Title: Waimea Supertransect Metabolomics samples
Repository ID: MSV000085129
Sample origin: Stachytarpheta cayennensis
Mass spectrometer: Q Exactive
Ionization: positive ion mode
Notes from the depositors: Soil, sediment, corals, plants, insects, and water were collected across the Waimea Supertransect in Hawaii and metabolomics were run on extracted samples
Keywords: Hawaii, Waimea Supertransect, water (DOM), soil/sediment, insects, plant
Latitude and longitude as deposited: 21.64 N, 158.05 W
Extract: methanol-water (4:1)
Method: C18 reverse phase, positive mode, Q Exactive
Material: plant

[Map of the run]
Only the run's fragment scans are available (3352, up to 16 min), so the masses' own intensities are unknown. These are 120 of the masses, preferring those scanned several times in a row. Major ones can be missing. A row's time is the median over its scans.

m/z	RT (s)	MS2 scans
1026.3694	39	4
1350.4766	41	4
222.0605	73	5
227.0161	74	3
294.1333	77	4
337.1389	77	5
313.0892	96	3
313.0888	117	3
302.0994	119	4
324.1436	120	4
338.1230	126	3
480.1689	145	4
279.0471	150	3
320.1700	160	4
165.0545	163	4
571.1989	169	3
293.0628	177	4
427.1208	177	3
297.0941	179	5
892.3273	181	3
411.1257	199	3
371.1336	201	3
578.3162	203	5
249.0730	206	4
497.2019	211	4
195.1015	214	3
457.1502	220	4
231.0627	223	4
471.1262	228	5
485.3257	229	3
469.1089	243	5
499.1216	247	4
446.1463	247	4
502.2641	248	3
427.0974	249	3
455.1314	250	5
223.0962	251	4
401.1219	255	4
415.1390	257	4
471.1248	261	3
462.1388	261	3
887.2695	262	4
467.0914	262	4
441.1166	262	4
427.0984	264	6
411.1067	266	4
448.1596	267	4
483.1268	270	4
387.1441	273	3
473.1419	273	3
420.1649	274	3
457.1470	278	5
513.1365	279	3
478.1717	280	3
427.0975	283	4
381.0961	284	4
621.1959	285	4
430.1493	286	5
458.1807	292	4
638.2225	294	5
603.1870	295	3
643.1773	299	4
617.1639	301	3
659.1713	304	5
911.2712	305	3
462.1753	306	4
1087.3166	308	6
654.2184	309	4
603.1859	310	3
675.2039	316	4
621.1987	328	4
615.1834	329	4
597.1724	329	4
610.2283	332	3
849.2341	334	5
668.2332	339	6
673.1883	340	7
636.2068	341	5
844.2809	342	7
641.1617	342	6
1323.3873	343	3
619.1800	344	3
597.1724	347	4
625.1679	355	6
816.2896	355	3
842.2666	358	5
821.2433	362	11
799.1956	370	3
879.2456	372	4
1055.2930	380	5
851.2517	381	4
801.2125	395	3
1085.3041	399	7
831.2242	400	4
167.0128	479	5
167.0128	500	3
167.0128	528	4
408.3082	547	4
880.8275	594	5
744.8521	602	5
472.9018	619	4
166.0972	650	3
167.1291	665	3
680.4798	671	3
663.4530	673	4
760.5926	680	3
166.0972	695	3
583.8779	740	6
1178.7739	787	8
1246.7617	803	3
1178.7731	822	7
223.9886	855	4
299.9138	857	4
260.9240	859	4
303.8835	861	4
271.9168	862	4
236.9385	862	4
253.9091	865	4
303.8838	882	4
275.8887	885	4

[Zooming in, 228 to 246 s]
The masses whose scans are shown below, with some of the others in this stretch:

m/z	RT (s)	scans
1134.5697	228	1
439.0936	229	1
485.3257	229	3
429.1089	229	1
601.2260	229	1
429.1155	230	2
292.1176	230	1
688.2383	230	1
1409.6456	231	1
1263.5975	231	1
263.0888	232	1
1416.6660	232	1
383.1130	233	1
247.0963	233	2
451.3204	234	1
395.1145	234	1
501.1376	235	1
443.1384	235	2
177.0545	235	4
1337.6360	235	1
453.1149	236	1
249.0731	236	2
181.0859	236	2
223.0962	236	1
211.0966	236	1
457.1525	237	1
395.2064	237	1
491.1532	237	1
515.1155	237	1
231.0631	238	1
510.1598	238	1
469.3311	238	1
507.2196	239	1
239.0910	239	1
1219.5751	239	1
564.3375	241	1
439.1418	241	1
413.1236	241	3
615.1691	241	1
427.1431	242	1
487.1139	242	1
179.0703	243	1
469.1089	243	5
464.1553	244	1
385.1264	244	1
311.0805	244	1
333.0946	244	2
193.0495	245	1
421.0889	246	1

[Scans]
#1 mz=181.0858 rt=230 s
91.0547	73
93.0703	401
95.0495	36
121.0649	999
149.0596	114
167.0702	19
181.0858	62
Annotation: Composition C10H13O3+; not identified further.
Peak assignments:
m/z 91.0547 C7H7+ (C3H6O3 lost)
m/z 93.0703 C7H9+ (C3H4O3 lost)
m/z 121.0649 C8H9O+ (C2H4O2 lost)
m/z 149.0596 C9H9O2+ (CH4O lost)
m/z 181.0858 C10H13O3+ precursor
Possible structures for C10H14O4 [M+H-H2O]+ (probability):
1-(4-hydroxy-3,5-dimethoxyphenyl)ethanol, COc1cc(C(C)O)cc(OC)c1O, p=18%
4-(2-hydroxyethyl)-2,6-dimethoxyphenol, COc1cc(CCO)cc(OC)c1O, p=4%
not listed, p=78%

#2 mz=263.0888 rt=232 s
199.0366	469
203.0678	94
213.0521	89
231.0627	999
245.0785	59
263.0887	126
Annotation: Ion C12H16NaO5+, likely [M+Na]+ of C12H16O5; structure open. This scan alone may not settle the call.
Peak assignments:
m/z 203.0678 C10H12NaO3+ (C2H4O2 lost)
m/z 231.0627 C11H12NaO4+ (CH4O lost)
m/z 245.0785 C12H14NaO4+ (H2O lost)
m/z 263.0887 C12H16NaO5+ precursor

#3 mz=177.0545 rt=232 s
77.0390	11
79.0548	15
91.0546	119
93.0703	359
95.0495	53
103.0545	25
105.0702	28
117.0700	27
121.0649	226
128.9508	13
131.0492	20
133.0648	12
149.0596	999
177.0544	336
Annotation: Composition C10H9O3+; not identified further.
Peak assignments:
m/z 91.0546 C7H7+ (C3H2O3 lost)
m/z 93.0703 C7H9+ (C3O3 lost)
m/z 95.0495 C6H7O+ (C4H2O2 lost)
m/z 121.0649 C8H9O+ (C2O2 lost)
m/z 149.0596 C9H9O2+ (CO lost)
m/z 177.0544 C10H9O3+ precursor

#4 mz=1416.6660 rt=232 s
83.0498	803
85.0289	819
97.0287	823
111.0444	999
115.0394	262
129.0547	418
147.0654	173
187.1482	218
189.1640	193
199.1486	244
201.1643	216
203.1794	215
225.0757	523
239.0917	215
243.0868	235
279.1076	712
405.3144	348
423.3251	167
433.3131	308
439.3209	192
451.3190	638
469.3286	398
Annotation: Fragments with one fitting formula: 147.0654 C6H11O4+, 129.0547 C6H9O3+, 115.0394 C5H7O3+, 111.0444 C6H7O2+, 97.0287 C5H5O2+, 85.0289 C4H5O2+, 83.0498 C5H7O+.

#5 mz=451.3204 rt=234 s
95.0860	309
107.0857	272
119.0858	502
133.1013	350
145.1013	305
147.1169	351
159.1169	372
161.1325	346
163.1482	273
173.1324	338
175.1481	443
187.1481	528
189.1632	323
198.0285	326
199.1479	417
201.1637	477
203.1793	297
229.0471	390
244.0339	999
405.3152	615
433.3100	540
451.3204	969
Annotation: Composition C30H43O3+; not identified further.
Peak assignments:
m/z 95.0860 C7H11+
m/z 107.0857 C8H11+
m/z 119.0858 C9H11+
m/z 133.1013 C10H13+
m/z 145.1013 C11H13+
m/z 147.1169 C11H15+
m/z 159.1169 C12H15+
m/z 161.1325 C12H17+
m/z 163.1482 C12H19+
m/z 173.1324 C13H17+
m/z 175.1481 C13H19+
m/z 187.1481 C14H19+
m/z 189.1632 C14H21+
m/z 199.1479 C15H19+
m/z 201.1637 C15H21+
m/z 203.1793 C15H23+
m/z 405.3152 C29H41O+ (CH2O2 lost)
m/z 433.3100 C30H41O2+ (H2O lost)
m/z 451.3204 C30H43O3+ precursor

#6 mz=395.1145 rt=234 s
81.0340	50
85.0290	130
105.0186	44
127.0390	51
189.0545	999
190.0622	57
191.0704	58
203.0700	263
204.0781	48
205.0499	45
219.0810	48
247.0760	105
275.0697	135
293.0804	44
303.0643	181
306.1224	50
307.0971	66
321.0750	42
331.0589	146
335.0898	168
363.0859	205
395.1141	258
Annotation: Fragments with one fitting formula: 127.0390 C6H7O3+, 85.0290 C4H5O2+.

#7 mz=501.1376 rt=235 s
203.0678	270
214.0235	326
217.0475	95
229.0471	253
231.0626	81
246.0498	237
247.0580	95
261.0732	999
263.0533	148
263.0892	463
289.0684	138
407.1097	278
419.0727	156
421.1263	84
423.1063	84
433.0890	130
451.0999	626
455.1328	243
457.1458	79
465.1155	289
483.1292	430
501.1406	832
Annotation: Losses from the precursor: H2O to 483.1292, CH2O2 to 455.1328. Formula candidates: C20H30KO12+ 0.08.

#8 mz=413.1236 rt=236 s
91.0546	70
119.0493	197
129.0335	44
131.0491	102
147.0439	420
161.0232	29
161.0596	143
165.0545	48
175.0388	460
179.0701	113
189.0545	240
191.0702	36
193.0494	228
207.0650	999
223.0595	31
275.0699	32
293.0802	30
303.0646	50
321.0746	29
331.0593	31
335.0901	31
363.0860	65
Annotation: Composition C22H21O8+; not identified further.
Peak assignments:
m/z 91.0546 C7H7+
m/z 119.0493 C8H7O+
m/z 129.0335 C9H5O+
m/z 131.0491 C9H7O+
m/z 147.0439 C9H7O2+
m/z 161.0596 C10H9O2+
m/z 165.0545 C9H9O3+
m/z 175.0388 C10H7O3+
m/z 179.0701 C10H11O3+
m/z 189.0545 C11H9O3+
m/z 193.0494 C10H9O4+
m/z 207.0650 C11H11O4+
m/z 363.0860 C21H15O6+

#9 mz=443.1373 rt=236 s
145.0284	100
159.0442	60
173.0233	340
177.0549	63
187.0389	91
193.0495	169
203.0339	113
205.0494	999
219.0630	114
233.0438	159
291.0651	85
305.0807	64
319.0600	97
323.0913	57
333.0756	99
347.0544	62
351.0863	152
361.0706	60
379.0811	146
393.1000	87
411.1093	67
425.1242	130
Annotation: Likely metal adduct ion.

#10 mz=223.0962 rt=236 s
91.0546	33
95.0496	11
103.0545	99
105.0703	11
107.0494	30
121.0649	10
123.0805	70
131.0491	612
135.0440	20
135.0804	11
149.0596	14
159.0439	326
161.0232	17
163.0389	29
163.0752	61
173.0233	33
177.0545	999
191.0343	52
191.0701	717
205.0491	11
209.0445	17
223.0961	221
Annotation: Ion C12H15O4+, likely [M+H]+ of C12H14O4; structure open.
Peak assignments:
m/z 103.0545 C8H7+
m/z 123.0805 C8H11O+
m/z 131.0491 C9H7O+ (C3H8O3 lost)
m/z 159.0439 C10H7O2+
m/z 163.0752 C10H11O2+ (C2H4O2 lost)
m/z 177.0545 C10H9O3+ (C2H6O lost)
m/z 191.0701 C11H11O3+ (CH4O lost)
m/z 223.0961 C12H15O4+ precursor
Possible structures for C12H14O4 [M+H]+ (probability):
dimethyl 2-benzylpropanedioate, COC(=O)C(Cc1ccccc1)C(=O)OC, p=6%
dimethyl 3,3a,6,6a-tetrahydropentalene-1,4-dicarboxylate, COC(=O)C1=CCC2C(C(=O)OC)=CCC12, p=4%
not listed, p=90%

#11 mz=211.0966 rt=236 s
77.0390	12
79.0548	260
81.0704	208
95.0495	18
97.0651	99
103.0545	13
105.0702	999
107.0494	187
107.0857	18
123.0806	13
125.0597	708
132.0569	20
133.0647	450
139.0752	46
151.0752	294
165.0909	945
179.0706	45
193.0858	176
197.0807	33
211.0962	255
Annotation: Level 3: related to the [M+H]+ ion of 1-acetyl-2,4-dimethoxybenzene, COc1ccc(C(C)=O)c(OC)c1, with +CH2O (+30.0106 Da). That gives C11H14O4 ([M+H]+). Treat the relationship as a lead only.
Peak assignments:
m/z 79.0548 C6H7+
m/z 95.0495 C6H7O+
m/z 103.0545 C8H7+
m/z 105.0702 C8H9+
m/z 107.0494 C7H7O+
m/z 107.0857 C8H11+
m/z 123.0806 C8H11O+ (C3H4O3 lost)
m/z 125.0597 C7H9O2+ (C4H6O2 lost)
m/z 133.0647 C9H9O+ (C2H6O3 lost)
m/z 139.0752 C8H11O2+ (C3H4O2 lost)
m/z 151.0752 C9H11O2+ (C2H4O2 lost)
m/z 165.0909 C10H13O2+ (CH2O2 lost)
m/z 193.0858 C11H13O3+ (H2O lost)
m/z 211.0962 C11H15O4+ precursor

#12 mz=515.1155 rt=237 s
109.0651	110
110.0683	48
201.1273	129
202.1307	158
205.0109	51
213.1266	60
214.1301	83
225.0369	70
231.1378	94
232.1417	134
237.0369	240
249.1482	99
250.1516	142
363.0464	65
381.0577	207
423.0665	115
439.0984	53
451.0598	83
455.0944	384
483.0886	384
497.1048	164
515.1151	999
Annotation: Composition C23H24NaO12+; not identified further.
Peak assignments:
m/z 109.0651 C7H9O+
m/z 201.1273 C14H17O+
m/z 205.0109 C8H6NaO5+
m/z 225.0369 C8H10NaO6+
m/z 231.1378 C15H19O2+
m/z 237.0369 C9H10NaO6+
m/z 249.1482 C15H21O3+
m/z 381.0577 C18H14NaO8+
m/z 455.0944 C21H20NaO10+ (C2H4O2 lost)
m/z 497.1048 C23H22NaO11+ (H2O lost)
m/z 515.1151 C23H24NaO12+ precursor

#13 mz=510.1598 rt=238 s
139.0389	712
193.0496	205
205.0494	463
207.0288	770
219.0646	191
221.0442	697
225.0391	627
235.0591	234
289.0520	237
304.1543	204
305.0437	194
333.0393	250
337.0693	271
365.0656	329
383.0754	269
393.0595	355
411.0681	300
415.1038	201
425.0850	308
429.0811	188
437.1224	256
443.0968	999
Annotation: Ion formula probably C23H28NO12+.
Peak assignments:
m/z 139.0389 C7H7O3+
m/z 193.0496 C10H9O4+
m/z 205.0494 C11H9O4+
m/z 207.0288 C10H7O5+
m/z 221.0442 C11H9O5+
m/z 225.0391 C10H9O6+
m/z 304.1543 C17H22NO4+
m/z 365.0656 C20H13O7+
m/z 415.1038 C21H19O9+
m/z 429.0811 C21H17O10+
m/z 443.0968 C22H19O10+

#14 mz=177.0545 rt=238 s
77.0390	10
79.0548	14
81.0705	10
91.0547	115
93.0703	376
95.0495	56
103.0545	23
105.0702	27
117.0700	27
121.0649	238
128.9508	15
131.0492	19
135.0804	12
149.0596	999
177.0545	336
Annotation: Composition C10H9O3+; not identified further. Likely class: Benzofurans.
Peak assignments:
m/z 91.0547 C7H7+ (C3H2O3 lost)
m/z 93.0703 C7H9+ (C3O3 lost)
m/z 95.0495 C6H7O+ (C4H2O2 lost)
m/z 121.0649 C8H9O+ (C2O2 lost)
m/z 149.0596 C9H9O2+ (CO lost)
m/z 177.0545 C10H9O3+ precursor

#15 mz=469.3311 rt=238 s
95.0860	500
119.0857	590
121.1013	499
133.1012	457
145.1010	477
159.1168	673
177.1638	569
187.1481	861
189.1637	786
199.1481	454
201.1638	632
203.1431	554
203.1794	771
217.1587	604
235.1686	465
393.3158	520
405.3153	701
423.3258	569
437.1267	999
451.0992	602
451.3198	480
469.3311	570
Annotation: Composition C30H45O4+; not identified further. Likely class: Prenol lipids.
Peak assignments:
m/z 95.0860 C7H11+
m/z 119.0857 C9H11+
m/z 121.1013 C9H13+
m/z 133.1012 C10H13+
m/z 145.1010 C11H13+
m/z 159.1168 C12H15+
m/z 177.1638 C13H21+
m/z 187.1481 C14H19+
m/z 189.1637 C14H21+
m/z 199.1481 C15H19+
m/z 201.1638 C15H21+
m/z 203.1431 C14H19O+
m/z 203.1794 C15H23+
m/z 217.1587 C15H21O+
m/z 393.3158 C28H41O+ (C2H4O3 lost)
m/z 405.3153 C29H41O+ (CH2O2 + H2O lost)
m/z 423.3258 C29H43O2+ (CH2O2 lost)
m/z 469.3311 C30H45O4+ precursor

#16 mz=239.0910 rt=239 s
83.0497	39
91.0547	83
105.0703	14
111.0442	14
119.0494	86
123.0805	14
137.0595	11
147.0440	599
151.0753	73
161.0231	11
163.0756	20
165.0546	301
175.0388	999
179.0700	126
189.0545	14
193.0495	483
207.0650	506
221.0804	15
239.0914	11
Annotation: Composition C12H15O5+; not identified further.
Peak assignments:
m/z 91.0547 C7H7+
m/z 119.0494 C8H7O+
m/z 147.0440 C9H7O2+ (C3H8O3 lost)
m/z 151.0753 C9H11O2+ (C3H4O3 lost)
m/z 165.0546 C9H9O3+ (C3H6O2 lost)
m/z 175.0388 C10H7O3+
m/z 179.0700 C10H11O3+ (C2H4O2 lost)
m/z 193.0495 C10H9O4+ (C2H6O lost)
m/z 207.0650 C11H11O4+ (CH4O lost)
m/z 239.0914 C12H15O5+ precursor

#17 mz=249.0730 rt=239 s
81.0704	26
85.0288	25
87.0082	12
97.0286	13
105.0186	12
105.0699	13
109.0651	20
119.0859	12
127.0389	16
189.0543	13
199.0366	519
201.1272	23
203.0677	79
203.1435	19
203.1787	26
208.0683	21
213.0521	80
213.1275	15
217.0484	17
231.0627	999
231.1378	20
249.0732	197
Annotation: Tentatively Genipin, COC(=O)C1=COC(O)C2C(CO)=CCC12 (C11H14O5, [M+Na]+). Likely class: Prenol lipids.
Peak assignments:
m/z 203.0677 C10H12NaO3+ (CH2O2 lost)
m/z 231.0627 C11H12NaO4+ (H2O lost)
m/z 249.0732 C11H14NaO5+ precursor
Possible structures for C11H14O5 [M+Na]+ (probability):
Genipin, COC(=O)C1=COC(O)C2C(CO)=CCC12, p=58%
COC(=O)C1=C2CCC(C)=C2C(O)OC1O, p=7%
not listed, p=35%

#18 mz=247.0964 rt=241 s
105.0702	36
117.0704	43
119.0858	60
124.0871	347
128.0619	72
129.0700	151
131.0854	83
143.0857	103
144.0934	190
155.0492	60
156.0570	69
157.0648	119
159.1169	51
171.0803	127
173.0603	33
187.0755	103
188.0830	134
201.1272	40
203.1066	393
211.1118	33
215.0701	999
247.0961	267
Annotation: Composition C14H15O4+; not identified further.
Peak assignments:
m/z 117.0704 C9H9+
m/z 119.0858 C9H11+
m/z 129.0700 C10H9+
m/z 131.0854 C10H11+
m/z 143.0857 C11H11+
m/z 144.0934 C11H12+•
m/z 155.0492 C11H7O+ (C3H8O3 lost)
m/z 157.0648 C11H9O+ (C3H6O3 lost)
m/z 159.1169 C12H15+ (C2O4 lost)
m/z 171.0803 C12H11O+ (C2H4O3 lost)
m/z 187.0755 C12H11O2+ (C2H4O2 lost)
m/z 188.0830 C12H12O2+•
m/z 203.1066 C13H15O2+ (CO2 lost)
m/z 215.0701 C13H11O3+ (CH4O lost)
m/z 247.0961 C14H15O4+ precursor

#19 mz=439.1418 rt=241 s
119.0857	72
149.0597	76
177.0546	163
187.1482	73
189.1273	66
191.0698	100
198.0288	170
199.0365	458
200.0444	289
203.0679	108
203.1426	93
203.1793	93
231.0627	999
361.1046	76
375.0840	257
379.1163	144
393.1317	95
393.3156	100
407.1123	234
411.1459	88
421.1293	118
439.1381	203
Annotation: Fragments with one fitting formula: 119.0857 C9H11+.

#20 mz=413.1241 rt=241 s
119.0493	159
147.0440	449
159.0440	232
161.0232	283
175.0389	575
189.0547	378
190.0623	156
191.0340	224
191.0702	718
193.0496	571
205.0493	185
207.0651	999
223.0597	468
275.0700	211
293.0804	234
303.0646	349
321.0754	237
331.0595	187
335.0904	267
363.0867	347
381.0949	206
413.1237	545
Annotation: Composition C22H21O8+; not identified further.
Peak assignments:
m/z 119.0493 C8H7O+
m/z 147.0440 C9H7O2+
m/z 159.0440 C10H7O2+
m/z 161.0232 C9H5O3+
m/z 175.0389 C10H7O3+
m/z 189.0547 C11H9O3+
m/z 190.0623 C11H10O3+•
m/z 191.0340 C10H7O4+
m/z 191.0702 C11H11O3+
m/z 193.0496 C10H9O4+
m/z 205.0493 C11H9O4+
m/z 207.0651 C11H11O4+
m/z 223.0597 C11H11O5+
m/z 275.0700 C18H11O3+
m/z 293.0804 C18H13O4+
m/z 321.0754 C19H13O5+ (C3H8O3 lost)
m/z 331.0595 C20H11O5+
m/z 363.0867 C21H15O6+
m/z 413.1237 C22H21O8+ precursor

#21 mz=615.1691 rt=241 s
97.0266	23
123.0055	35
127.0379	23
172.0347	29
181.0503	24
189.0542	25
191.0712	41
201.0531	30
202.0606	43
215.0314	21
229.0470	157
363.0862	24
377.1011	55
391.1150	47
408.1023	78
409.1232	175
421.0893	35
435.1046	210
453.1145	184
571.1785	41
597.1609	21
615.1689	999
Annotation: Losses from the precursor: H2O to 597.1609.

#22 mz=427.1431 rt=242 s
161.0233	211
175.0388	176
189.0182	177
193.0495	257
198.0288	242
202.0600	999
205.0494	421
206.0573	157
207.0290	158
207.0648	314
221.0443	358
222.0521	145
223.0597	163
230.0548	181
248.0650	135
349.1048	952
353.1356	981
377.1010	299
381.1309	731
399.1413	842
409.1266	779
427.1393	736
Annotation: Likely metal adduct ion.

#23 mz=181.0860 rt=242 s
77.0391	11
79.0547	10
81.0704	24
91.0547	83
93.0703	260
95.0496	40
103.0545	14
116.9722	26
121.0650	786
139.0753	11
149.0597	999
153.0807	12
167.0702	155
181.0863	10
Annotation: Composition C10H13O3+; not identified further.
Peak assignments:
m/z 91.0547 C7H7+ (C3H6O3 lost)
m/z 93.0703 C7H9+ (C3H4O3 lost)
m/z 95.0496 C6H7O+ (C4H6O2 lost)
m/z 121.0650 C8H9O+ (C2H4O2 lost)
m/z 149.0597 C9H9O2+ (CH4O lost)
m/z 167.0702 C9H11O3+ (CH2 lost)
m/z 181.0863 C10H13O3+ precursor

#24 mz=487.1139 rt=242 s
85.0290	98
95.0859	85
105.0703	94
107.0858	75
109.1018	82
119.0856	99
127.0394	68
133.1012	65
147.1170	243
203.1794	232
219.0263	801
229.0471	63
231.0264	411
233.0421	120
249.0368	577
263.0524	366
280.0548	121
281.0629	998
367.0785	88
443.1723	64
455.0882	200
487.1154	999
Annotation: Losses from the precursor: CH4O to 455.0882. Fragments with one fitting formula: 147.1170 C11H15+, 133.1012 C10H13+, 127.0394 C6H7O3+, 119.0856 C9H11+, 109.1018 C8H13+, 107.0858 C8H11+, 105.0703 C8H9+, 95.0859 C7H11+, 85.0290 C4H5O2+. Formula candidates: C27H23N2O3S2+ 0.21.

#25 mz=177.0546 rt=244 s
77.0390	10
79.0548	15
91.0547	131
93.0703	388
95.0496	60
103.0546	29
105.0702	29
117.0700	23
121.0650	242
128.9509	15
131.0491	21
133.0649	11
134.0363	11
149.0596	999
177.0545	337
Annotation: Composition C10H9O3+; not identified further.
Peak assignments:
m/z 91.0547 C7H7+ (C3H2O3 lost)
m/z 93.0703 C7H9+ (C3O3 lost)
m/z 95.0496 C6H7O+ (C4H2O2 lost)
m/z 121.0650 C8H9O+ (C2O2 lost)
m/z 149.0596 C9H9O2+ (CO lost)
m/z 177.0545 C10H9O3+ precursor

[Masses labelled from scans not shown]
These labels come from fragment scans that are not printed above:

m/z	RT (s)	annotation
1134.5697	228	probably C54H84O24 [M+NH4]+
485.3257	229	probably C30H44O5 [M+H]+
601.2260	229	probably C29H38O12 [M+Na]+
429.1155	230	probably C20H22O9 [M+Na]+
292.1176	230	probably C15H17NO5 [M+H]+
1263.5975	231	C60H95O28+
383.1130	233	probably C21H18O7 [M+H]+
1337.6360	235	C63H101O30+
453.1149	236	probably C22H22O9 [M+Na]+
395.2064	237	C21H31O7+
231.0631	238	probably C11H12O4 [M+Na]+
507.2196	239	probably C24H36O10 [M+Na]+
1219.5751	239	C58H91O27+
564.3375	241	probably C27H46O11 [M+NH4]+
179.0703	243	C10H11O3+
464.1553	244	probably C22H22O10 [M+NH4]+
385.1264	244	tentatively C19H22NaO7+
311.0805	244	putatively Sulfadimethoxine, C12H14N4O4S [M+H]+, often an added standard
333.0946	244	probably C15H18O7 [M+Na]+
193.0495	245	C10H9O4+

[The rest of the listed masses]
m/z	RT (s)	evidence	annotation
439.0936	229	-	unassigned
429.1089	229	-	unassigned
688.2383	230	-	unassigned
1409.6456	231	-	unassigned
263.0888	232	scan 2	probably C12H16O5 [M+Na]+
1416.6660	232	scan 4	unassigned
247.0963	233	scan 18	C14H15O4+
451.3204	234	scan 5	C30H43O3+
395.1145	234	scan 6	unassigned
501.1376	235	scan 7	unassigned
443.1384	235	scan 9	probably a metal adduct ion
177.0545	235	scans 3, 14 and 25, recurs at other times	C10H9O3+ (perhaps background, or a peak's tail)
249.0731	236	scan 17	tentatively Genipin, C11H14O5 [M+Na]+
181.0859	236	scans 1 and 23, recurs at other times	C10H13O3+ (perhaps background, or a peak's tail)
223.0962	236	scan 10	probably C12H14O4 [M+H]+
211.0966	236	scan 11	probably C11H14O4 [M+H]+
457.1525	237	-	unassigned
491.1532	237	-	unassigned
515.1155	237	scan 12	C23H24NaO12+
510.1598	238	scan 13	tentatively C23H28NO12+
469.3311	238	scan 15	C30H45O4+
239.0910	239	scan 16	C12H15O5+
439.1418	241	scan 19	unassigned
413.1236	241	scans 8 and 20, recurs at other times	C22H21O8+ (perhaps background, or a peak's tail)
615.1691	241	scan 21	unassigned
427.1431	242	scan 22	probably a metal adduct ion
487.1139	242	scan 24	unassigned
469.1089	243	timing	probably [M+Na]+ of the molecule that gives 464.1553 (C22H22O10)
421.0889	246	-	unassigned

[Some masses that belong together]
- At 244 s, 2 masses probably come from one molecule, C22H22O10: 464.1553 [M+NH4]+ and 469.1089 [M+Na]+.